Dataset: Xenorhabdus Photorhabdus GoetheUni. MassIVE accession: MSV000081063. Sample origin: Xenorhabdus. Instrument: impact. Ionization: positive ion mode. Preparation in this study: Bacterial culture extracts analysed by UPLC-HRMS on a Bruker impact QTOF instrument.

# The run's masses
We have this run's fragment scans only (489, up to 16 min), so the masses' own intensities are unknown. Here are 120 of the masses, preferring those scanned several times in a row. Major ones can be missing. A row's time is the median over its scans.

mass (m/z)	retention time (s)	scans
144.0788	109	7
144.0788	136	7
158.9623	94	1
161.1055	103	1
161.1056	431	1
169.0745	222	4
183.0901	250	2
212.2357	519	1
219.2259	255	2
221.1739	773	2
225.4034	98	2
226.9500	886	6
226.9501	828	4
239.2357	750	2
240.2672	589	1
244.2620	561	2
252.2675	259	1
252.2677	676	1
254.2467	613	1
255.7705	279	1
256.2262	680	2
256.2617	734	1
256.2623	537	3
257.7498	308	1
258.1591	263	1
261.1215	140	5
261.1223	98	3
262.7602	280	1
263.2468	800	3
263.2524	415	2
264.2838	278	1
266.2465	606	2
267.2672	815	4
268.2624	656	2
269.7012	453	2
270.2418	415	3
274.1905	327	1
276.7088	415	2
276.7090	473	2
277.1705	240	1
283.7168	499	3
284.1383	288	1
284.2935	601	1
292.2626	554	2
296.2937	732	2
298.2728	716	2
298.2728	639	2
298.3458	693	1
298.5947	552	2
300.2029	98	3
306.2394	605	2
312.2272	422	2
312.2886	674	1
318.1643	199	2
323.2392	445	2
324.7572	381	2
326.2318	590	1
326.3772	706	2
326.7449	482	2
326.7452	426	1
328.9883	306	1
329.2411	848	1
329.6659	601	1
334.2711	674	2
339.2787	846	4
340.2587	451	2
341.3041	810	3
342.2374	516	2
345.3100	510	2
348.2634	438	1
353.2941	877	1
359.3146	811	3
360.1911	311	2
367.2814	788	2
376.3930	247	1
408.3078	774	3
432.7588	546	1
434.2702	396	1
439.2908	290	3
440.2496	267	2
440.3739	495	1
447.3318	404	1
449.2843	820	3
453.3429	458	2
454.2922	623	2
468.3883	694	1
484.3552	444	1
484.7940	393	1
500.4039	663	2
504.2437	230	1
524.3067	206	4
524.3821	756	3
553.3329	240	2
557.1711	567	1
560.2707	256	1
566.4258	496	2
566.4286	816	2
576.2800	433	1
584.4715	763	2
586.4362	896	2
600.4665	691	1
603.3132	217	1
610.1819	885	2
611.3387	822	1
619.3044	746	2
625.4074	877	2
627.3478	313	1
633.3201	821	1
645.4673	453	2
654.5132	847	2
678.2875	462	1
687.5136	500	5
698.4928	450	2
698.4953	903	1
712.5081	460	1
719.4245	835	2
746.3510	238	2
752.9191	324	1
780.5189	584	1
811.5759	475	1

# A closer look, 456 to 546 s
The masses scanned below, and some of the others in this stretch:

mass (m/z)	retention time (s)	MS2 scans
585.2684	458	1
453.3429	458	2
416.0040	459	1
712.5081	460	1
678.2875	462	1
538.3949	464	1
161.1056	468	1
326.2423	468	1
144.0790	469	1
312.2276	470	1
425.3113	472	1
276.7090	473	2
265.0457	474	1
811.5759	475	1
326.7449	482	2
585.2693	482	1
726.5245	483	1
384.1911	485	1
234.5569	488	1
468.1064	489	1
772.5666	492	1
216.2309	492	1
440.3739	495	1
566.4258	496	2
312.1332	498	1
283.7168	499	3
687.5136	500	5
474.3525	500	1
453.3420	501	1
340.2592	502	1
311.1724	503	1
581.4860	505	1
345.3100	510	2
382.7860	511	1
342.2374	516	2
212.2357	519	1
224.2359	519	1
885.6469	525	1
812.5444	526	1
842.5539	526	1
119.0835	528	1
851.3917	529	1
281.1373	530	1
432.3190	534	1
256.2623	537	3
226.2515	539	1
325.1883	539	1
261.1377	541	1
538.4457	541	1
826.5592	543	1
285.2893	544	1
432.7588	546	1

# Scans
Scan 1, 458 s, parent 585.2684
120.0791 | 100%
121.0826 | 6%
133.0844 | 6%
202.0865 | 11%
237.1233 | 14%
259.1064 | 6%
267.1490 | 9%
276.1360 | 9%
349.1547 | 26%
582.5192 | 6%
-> Assigned product ions: 276.1360 C19H18NO+, 267.1490 C17H19N2O+, 202.0865 C12H12NO2+, 120.0791 C8H10N+. Best ion formula, uncertain: C33H37N4O6+. Estimated probability 0.69.

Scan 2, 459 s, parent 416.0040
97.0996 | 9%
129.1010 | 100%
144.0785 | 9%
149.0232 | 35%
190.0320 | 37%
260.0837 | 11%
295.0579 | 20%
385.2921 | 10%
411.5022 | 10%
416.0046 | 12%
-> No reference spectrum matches. No confident formula. Low-mass fragments fit 97.0996 C7H13+.

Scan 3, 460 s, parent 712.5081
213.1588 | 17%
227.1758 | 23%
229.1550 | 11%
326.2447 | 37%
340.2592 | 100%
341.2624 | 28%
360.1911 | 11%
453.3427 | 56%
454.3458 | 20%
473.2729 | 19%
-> Best ion formula, uncertain: C39H66N7O5+. A better scan would help confirm this. Estimated probability 0.66.
Candidates for C39H65N7O5 [M+H]+, with the chance of each: Rhabdopeptide J, CNC(C(=O)NC(C(=O)N(C)C(C(=O)N(C)C(C(=O)N(C)C(C(=O)NCCc1c[nH]c2ccccc12)C(C)C)C(C)C)C(C)C)C(C)C)C(C)C: 23% | not listed: 77%

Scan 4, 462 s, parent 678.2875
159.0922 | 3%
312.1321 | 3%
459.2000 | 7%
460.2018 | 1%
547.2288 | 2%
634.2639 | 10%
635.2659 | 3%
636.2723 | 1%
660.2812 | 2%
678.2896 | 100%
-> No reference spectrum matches. No confident formula. Neutral losses: C2H2O to 636.2723.

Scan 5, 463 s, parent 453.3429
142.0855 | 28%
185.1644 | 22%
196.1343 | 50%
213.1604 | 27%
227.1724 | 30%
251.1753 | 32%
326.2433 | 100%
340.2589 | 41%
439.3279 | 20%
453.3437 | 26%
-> Best ion formula, uncertain: C24H45N4O4+. This spectrum alone may not be enough to confirm it. Estimated probability 0.59.
Candidates for C24H44N4O4 [M+H]+, with the chance of each: O=C1CCCCC(=O)NCCCCCCNC(=O)CCCCC(=O)NCCCCCCN1: 20% | not listed: 80%

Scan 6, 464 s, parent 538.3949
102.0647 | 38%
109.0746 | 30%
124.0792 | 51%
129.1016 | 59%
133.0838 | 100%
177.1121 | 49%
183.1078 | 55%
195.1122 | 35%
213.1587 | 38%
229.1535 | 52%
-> Best ion formula, uncertain: C28H52N5O5+. This ion alone may not settle the call. Estimated probability 0.63.

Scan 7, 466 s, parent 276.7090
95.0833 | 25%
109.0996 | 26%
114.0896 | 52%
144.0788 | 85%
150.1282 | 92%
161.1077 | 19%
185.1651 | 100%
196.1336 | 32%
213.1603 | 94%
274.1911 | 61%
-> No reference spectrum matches. No confident formula.

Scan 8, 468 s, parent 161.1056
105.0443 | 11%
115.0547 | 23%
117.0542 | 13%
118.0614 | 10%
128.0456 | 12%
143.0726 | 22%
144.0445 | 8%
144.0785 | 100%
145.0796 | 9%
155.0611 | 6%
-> Likely formula C10H12N2 ([M+H]+, ion C10H13N2+). A better scan would help confirm this. Estimated probability 0.70.
Candidates for C10H12N2 [M+H]+, with the chance of each: Anatabine, C1=CCC(c2cccnc2)NC1: 13% | Tryptamine, NCCc1c[nH]c2ccccc12: 3% | not listed: 84%

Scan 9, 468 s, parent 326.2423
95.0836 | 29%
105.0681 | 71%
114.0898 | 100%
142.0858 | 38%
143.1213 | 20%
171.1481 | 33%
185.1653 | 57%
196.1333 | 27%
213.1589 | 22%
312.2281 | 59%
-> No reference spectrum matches. Candidate ion formulas, none certain: C17H32N3O3+ 0.31.

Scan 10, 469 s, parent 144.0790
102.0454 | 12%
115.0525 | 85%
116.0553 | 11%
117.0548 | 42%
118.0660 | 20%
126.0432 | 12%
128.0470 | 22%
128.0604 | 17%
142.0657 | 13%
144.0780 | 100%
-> Elutes with scan 8, and the two masses fit one molecule, C10H12N2, as [M+H]+ there and [M+H-NH3]+ here. That would make the ion C10H10N+.

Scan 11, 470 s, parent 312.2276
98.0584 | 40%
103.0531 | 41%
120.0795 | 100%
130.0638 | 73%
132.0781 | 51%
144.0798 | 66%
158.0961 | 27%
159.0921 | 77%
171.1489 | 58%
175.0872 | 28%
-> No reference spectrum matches. No confident formula.

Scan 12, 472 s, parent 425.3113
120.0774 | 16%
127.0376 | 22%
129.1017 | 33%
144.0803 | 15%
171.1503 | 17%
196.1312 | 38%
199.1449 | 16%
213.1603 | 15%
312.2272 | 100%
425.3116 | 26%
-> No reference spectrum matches. Candidate ion formulas, none certain: C22H41N4O4+ 0.09.

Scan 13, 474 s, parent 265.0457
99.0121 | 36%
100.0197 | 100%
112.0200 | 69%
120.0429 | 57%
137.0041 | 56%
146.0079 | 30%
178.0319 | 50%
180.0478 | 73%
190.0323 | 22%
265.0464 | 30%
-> Peaks explained: 180.0478 C9H10NOS+, 112.0200 C5H6NS+, 100.0197 C4H6NS+. Likely formula C12H12N2OS2 ([M+H]+, ion C12H13N2OS2+). Estimated probability 0.88.
Candidates for C12H12N2OS2 [M+H]+, with the chance of each: Oc1ccccc1C1=NC(C2N=CCS2)CS1 (in silico): 19% | not listed: 81%

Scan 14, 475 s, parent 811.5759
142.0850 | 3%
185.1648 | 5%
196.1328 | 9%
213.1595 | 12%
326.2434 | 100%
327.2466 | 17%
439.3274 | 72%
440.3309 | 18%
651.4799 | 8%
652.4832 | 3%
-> Fragment formulas: 196.1328 C11H18NO2+, 185.1648 C10H21N2O+. [M+H]+ of C44H74N8O6; a weak lead is CNC(C(=O)NC(C(=O)N(C)C(C(=O)N(C)C(C(=O)N(C)C(C(=O)NC(C(=O)NCCc1c[nH]c2ccccc12)C(C)C)C(C)C)C(C)C)C(C)C)C(C)C)C(C)C or something close to it. Estimated probability 0.50. Class: Carboxylic acids and derivatives.
Candidates for C44H74N8O6 [M+H]+, with the chance of each: CNC(C(=O)NC(C(=O)N(C)C(C(=O)N(C)C(C(=O)N(C)C(C(=O)NC(C(=O)NCCc1c[nH]c2ccccc12)C(C)C)C(C)C)C(C)C)C(C)C)C(C)C)C(C)C: 35% | not listed: 65%

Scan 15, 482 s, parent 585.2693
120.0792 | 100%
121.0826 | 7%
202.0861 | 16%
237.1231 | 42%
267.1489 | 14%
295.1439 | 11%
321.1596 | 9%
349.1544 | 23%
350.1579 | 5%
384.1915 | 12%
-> Assigned ions: 202.0861 C12H12NO2+, 120.0792 C8H10N+. Best ion formula, uncertain: C33H37N4O6+. Estimated probability 0.69.

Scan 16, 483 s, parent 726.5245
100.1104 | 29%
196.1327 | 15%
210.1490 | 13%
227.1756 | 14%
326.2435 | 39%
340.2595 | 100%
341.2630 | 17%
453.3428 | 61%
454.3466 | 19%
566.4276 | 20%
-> Likely formula C40H67N7O5 ([M+H]+, ion C40H68N7O5+). Estimated probability 0.74.

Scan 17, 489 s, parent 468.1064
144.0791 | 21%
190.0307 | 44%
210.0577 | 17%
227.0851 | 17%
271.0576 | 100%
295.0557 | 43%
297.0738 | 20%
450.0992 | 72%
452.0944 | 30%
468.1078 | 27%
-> Peaks explained: 190.0307 C10H8NOS+, 144.0791 C10H10N+. Best ion formula, uncertain: C20H26N3O4S3+. Estimated probability 0.68.
Candidates for C20H25N3O4S3 [M+H]+, with the chance of each: COC(=O)C1(C)CSC(CC(O)C2CSC(C3CSC(c4ccccc4O)=N3)N2)=N1 (in silico): 11% | not listed: 89%

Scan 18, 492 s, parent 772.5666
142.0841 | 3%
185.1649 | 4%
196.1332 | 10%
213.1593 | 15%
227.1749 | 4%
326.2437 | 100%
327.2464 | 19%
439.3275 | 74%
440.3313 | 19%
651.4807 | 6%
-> Assigned product ions: 196.1332 C11H18NO2+, 185.1649 C10H21N2O+. Likely formula C42H73N7O6 ([M+H]+, ion C42H74N7O6+). Estimated probability 0.95. Class: Carboxylic acids and derivatives.
Candidates for C42H73N7O6 [M+H]+, with the chance of each: Rhabdopeptide O, CNC(C(=O)NC(C(=O)N(C)C(C(=O)N(C)C(C(=O)NC(C(=O)N(C)C(C(=O)NCCc1ccccc1)C(C)C)C(C)C)C(C)C)C(C)C)C(C)C)C(C)C: 12% | CNC(C(=O)NC(C(=O)N(C)C(C(=O)N(C)C(C(=O)N(C)C(C(=O)NC(C(=O)NCCc1ccccc1)C(C)C)C(C)C)C(C)C)C(C)C)C(C)C)C(C)C (in silico): 6% | not listed: 82%

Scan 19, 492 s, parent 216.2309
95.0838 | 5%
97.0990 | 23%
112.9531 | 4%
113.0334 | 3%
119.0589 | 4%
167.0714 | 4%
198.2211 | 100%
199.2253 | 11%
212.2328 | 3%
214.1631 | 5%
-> Assigned ions: 198.2211 C13H28N+, 97.0990 C7H13+, 95.0838 C7H11+. Likely formula C13H29NO ([M+H]+, ion C13H30NO+). Estimated probability 0.88.

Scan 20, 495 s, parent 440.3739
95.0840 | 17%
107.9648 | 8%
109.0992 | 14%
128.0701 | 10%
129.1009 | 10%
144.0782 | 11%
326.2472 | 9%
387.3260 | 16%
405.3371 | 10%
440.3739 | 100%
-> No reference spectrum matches. Candidate ion formulas, none certain: C26H50NO4+ 0.32. Neutral losses: H2O + NH3 to 405.3371.

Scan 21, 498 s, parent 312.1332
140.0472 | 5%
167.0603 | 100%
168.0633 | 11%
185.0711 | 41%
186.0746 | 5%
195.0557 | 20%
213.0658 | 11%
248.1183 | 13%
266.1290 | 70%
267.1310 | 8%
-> Fragment formulas: 266.1290 C16H16N3O+, 248.1183 C16H14N3+, 185.0711 C11H9N2O+, 167.0603 C11H7N2+. Tentatively CC(C)C(NC(=O)c1cc2c(cn1)[nH]c1ccccc12)C(=O)O (C17H17N3O3, [M+H]+). Estimated probability 0.57.
Candidates for C17H17N3O3 [M+H]+, with the chance of each: CC(C)C(NC(=O)c1cc2c(cn1)[nH]c1ccccc12)C(=O)O: 57% | CC(C)C(NC(=O)c1nccc2c1[nH]c1ccccc12)C(=O)O (in silico): 5% | not listed: 38%

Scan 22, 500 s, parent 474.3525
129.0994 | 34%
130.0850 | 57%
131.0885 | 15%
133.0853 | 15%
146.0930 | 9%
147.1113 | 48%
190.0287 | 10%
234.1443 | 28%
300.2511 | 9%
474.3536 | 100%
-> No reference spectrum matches. No confident formula.

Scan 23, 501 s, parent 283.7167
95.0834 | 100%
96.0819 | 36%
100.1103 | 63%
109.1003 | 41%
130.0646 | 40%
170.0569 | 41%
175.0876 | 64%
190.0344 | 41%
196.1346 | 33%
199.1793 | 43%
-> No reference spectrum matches. No confident formula.

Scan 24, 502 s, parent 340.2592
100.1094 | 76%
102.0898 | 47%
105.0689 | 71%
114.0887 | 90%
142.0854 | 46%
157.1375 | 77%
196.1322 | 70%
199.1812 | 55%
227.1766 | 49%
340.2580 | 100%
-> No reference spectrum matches. No confident formula. Low-mass fragments fit 100.1094 C6H14N+.

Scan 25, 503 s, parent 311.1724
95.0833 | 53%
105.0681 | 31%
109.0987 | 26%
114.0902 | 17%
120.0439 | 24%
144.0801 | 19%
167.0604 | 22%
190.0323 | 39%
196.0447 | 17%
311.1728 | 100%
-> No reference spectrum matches. No confident formula.

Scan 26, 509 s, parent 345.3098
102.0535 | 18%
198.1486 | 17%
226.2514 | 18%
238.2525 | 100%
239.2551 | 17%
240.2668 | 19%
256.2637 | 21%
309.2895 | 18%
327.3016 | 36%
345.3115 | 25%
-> Assigned product ions: 256.2637 C16H34NO+, 240.2668 C16H34N+, 238.2525 C16H32N+. Likely formula C19H40N2O3 ([M+H]+, ion C19H41N2O3+). Estimated probability 0.75.

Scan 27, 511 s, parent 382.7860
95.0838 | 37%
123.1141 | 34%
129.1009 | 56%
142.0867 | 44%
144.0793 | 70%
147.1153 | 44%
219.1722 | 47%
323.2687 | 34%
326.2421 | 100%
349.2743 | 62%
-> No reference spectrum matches. No confident formula. Low-mass fragments fit 142.0867 C7H12NO2+.

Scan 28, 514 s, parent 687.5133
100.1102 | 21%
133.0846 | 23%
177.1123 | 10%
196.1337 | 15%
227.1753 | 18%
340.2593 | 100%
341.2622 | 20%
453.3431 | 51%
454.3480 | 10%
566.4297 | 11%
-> Fragments: 566.4297 C35H56N3O3+, 100.1102 C6H14N+. Likely formula C38H66N6O5 ([M+H]+, ion C38H67N6O5+). Estimated probability 0.89. Class: Carboxylic acids and derivatives.
Candidates for C38H66N6O5 [M+H]+, with the chance of each: CC(C)C(NC(=O)C(C(C)C)N(C)C)C(=O)N(C)C(C(=O)N(C)C(C(=O)N(C)C(C(=O)NCCc1ccccc1)C(C)C)C(C)C)C(C)C (in silico): 12% | CNC(CC(C)C)C(=O)NC(C(=O)N(C)C(C(=O)N(C)C(C(=O)N(C)C(C(=O)NCCc1ccccc1)C(C)C)C(C)C)C(C)C)C(C)C: 10% | not listed: 78%

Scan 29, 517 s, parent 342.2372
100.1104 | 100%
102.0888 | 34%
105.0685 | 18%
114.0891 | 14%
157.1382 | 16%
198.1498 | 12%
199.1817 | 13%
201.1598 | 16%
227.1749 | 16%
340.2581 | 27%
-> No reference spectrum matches. No confident formula. Low-mass fragments fit 100.1104 C6H14N+.

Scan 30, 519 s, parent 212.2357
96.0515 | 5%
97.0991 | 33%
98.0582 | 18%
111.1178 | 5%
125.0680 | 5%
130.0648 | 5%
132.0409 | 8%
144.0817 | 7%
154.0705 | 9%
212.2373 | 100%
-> Best ion formula, uncertain: C14H30N+.

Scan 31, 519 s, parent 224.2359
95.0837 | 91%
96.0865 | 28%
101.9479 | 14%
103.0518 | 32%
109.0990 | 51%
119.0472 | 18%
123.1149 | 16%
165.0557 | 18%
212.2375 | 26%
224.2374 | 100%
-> Fragments: 123.1149 C9H15+, 109.0990 C8H13+, 95.0837 C7H11+. Best ion formula, uncertain: C15H30N+. Estimated probability 0.81.

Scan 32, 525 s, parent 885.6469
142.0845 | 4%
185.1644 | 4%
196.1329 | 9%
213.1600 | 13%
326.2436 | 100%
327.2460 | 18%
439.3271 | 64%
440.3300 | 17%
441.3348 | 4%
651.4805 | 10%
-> Fragment formulas: 196.1329 C11H18NO2+, 185.1644 C10H21N2O+, 142.0845 C7H12NO2+. Likely formula C48H84N8O7 ([M+H]+, ion C48H85N8O7+). Estimated probability 0.88.
Candidates for C48H84N8O7 [M+H]+, with the chance of each: CNC(C(=O)NC(C(=O)N(C)C(C(=O)N(C)C(C(=O)NC(C(=O)N(C)C(C(=O)N(C)C(C(=O)NCCc1ccccc1)C(C)C)C(C)C)C(C)C)C(C)C)C(C)C)C(C)C)C(C)C: 19% | CNC(C(=O)NC(C(=O)N(C)C(C(=O)N(C)C(C(=O)N(C)C(C(=O)NC(C(=O)N(C)C(C(=O)NCCc1ccccc1)C(C)C)C(C)C)C(C)C)C(C)C)C(C)C)C(C)C)C(C)C (in silico): 16% | not listed: 65%

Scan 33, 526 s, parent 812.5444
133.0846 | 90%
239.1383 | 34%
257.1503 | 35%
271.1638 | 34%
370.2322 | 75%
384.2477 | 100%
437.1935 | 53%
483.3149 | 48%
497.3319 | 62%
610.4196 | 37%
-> Likely formula C40H73N7O10 ([M+H]+, ion C40H74N7O10+). Estimated probability 0.76.

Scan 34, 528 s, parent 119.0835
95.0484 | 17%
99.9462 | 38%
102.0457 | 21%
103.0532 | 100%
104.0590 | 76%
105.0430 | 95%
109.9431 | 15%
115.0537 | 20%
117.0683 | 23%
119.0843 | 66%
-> Best ion formula, uncertain: C9H11+. Some main peaks are unassigned, so the spectrum may be mixed.

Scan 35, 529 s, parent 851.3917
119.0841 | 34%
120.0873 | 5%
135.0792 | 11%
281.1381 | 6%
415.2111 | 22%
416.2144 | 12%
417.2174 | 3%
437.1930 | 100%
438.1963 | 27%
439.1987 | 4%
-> Best ion formula, uncertain: C48H60NaO12+. Estimated probability 0.79.

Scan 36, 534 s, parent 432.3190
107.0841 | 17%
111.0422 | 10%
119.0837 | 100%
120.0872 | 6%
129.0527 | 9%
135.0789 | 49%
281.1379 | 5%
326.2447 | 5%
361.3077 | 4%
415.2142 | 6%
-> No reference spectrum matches. Candidate ion formulas, none certain: C25H42N3O3+ 0.22.

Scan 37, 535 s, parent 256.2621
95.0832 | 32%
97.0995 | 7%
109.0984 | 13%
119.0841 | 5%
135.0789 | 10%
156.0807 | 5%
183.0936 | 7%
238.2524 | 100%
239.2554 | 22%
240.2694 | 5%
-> Fragment formulas: 238.2524 C16H32N+, 109.0984 C8H13+, 95.0832 C7H11+. Likely formula C16H33NO ([M+H]+, ion C16H34NO+). Estimated probability 0.82.

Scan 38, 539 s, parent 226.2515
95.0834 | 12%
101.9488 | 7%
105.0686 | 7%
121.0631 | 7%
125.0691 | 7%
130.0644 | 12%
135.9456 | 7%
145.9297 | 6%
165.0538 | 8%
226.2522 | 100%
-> Best ion formula, uncertain: C15H32N+. This ion alone may not settle the call.

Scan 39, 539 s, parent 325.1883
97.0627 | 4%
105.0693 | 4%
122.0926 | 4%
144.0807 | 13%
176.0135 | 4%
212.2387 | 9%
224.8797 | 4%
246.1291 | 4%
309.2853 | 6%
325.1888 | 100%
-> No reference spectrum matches. No confident formula. Low-mass fragments fit 105.0693 C8H9+.

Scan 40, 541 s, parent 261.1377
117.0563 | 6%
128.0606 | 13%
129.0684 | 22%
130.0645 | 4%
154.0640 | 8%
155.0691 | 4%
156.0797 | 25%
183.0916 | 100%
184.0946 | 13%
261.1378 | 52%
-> Assigned ions: 183.0916 C12H11N2+, 156.0797 C11H10N+. [M+H]+ of C18H16N2; a weak lead is 2,5-dibenzylpyrazine, c1ccc(Cc2cnc(Cc3ccccc3)cn2)cc1 or something close to it. Estimated probability 0.58.
Candidates for C18H16N2 [M+H]+, with the chance of each: 2,5-dibenzylpyrazine, c1ccc(Cc2cnc(Cc3ccccc3)cn2)cc1: 24% | 4,6-dibenzylpyrimidine, c1ccc(Cc2cc(Cc3ccccc3)ncn2)cc1: 4% | not listed: 72%

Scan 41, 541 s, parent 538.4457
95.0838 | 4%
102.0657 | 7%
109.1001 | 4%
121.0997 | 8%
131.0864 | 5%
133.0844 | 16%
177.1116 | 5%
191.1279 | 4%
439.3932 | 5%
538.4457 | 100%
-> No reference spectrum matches. No confident formula.

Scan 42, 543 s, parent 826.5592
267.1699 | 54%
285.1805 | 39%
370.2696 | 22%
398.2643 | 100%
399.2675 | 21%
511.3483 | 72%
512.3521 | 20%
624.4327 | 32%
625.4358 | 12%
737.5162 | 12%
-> Likely formula C41H75N7O10 ([M+H]+, ion C41H76N7O10+). Estimated probability 1.00. Class: Carboxylic acids and derivatives.
Candidates for C41H75N7O10 [M+H]+, with the chance of each: Taxlllaid F, CC(C)CCCC(=O)NC(C(=O)NC(C)C(=O)NC(CC(C)C)C(=O)NC(CC(C)C)C(=O)NC(CC(C)C)C(=O)NC(CC(C)C)C(=O)NC(C)C(=O)O)C(C)O: 18% | not listed: 82%

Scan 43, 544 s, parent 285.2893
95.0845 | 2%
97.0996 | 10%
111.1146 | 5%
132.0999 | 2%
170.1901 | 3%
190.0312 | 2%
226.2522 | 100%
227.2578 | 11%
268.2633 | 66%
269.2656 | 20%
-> Peaks explained: 268.2633 C17H34NO+, 226.2522 C15H32N+, 111.1146 C8H15+, 97.0996 C7H13+. Likely formula C17H36N2O ([M+H]+, ion C17H37N2O+). Estimated probability 0.72.
Candidates for C17H36N2O [M+H]+, with the chance of each: CCCCCCCCCCCNCCCCNC(C)=O: 21% | CC(=O)NCCCCCCCCCCCCCCCN (in silico): 4% | not listed: 75%

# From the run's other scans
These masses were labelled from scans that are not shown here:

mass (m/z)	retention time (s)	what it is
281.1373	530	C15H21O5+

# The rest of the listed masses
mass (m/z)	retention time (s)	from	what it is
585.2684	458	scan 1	tentatively C33H37N4O6+
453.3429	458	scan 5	tentatively C24H45N4O4+
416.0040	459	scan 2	no label
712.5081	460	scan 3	tentatively C39H66N7O5+
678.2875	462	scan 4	no label
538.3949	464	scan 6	tentatively C28H52N5O5+
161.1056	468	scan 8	probably C10H12N2 [M+H]+
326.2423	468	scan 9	no label
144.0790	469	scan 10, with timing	probably [M+H-NH3]+ of the molecule that gives 161.1056 (C10H12N2)
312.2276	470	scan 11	no label
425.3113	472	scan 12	no label
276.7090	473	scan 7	no label
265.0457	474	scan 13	probably C12H12N2OS2 [M+H]+
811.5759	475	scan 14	tentatively CNC(C(=O)NC(C(=O)N(C)C(C(=O)N(C)C(C(=O)N(C)C(C(=O)NC(C(=O)NCCc1c[nH]c2ccccc12)C(C)C)C(C)C)C(C)C)C(C)C)C(C)C)C(C)C or an isomer, C44H74N8O6 [M+H]+
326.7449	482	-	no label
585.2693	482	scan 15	tentatively C33H37N4O6+
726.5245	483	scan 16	probably C40H67N7O5 [M+H]+
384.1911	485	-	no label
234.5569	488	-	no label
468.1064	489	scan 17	tentatively C20H26N3O4S3+
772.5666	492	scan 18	probably C42H73N7O6 [M+H]+
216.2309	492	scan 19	probably C13H29NO [M+H]+
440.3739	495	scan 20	no label
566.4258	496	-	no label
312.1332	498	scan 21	tentatively CC(C)C(NC(=O)c1cc2c(cn1)[nH]c1ccccc12)C(=O)O, C17H17N3O3 [M+H]+
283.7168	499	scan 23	no label
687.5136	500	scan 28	probably C38H66N6O5 [M+H]+
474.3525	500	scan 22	no label
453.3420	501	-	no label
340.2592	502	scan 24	no label
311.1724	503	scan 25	no label
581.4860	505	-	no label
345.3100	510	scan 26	probably C19H40N2O3 [M+H]+
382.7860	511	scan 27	no label
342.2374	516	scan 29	no label
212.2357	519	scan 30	tentatively C14H30N+
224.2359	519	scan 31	tentatively C15H30N+
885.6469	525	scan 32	probably C48H84N8O7 [M+H]+
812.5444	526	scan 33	probably C40H73N7O10 [M+H]+
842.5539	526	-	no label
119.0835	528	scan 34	tentatively C9H11+ (the spectrum may be mixed)
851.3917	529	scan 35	tentatively C48H60NaO12+
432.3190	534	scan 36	no label
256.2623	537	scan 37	probably C16H33NO [M+H]+
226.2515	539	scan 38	tentatively C15H32N+
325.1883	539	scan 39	no label
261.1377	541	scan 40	tentatively 2,5-dibenzylpyrazine or an isomer, C18H16N2 [M+H]+
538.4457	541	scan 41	no label
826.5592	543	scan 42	probably C41H75N7O10 [M+H]+
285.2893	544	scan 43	probably C17H36N2O [M+H]+
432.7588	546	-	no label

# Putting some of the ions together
- At 468 s, 2 masses probably come from one molecule, C10H12N2: 161.1056 [M+H]+ and 144.0790 [M+H-NH3]+.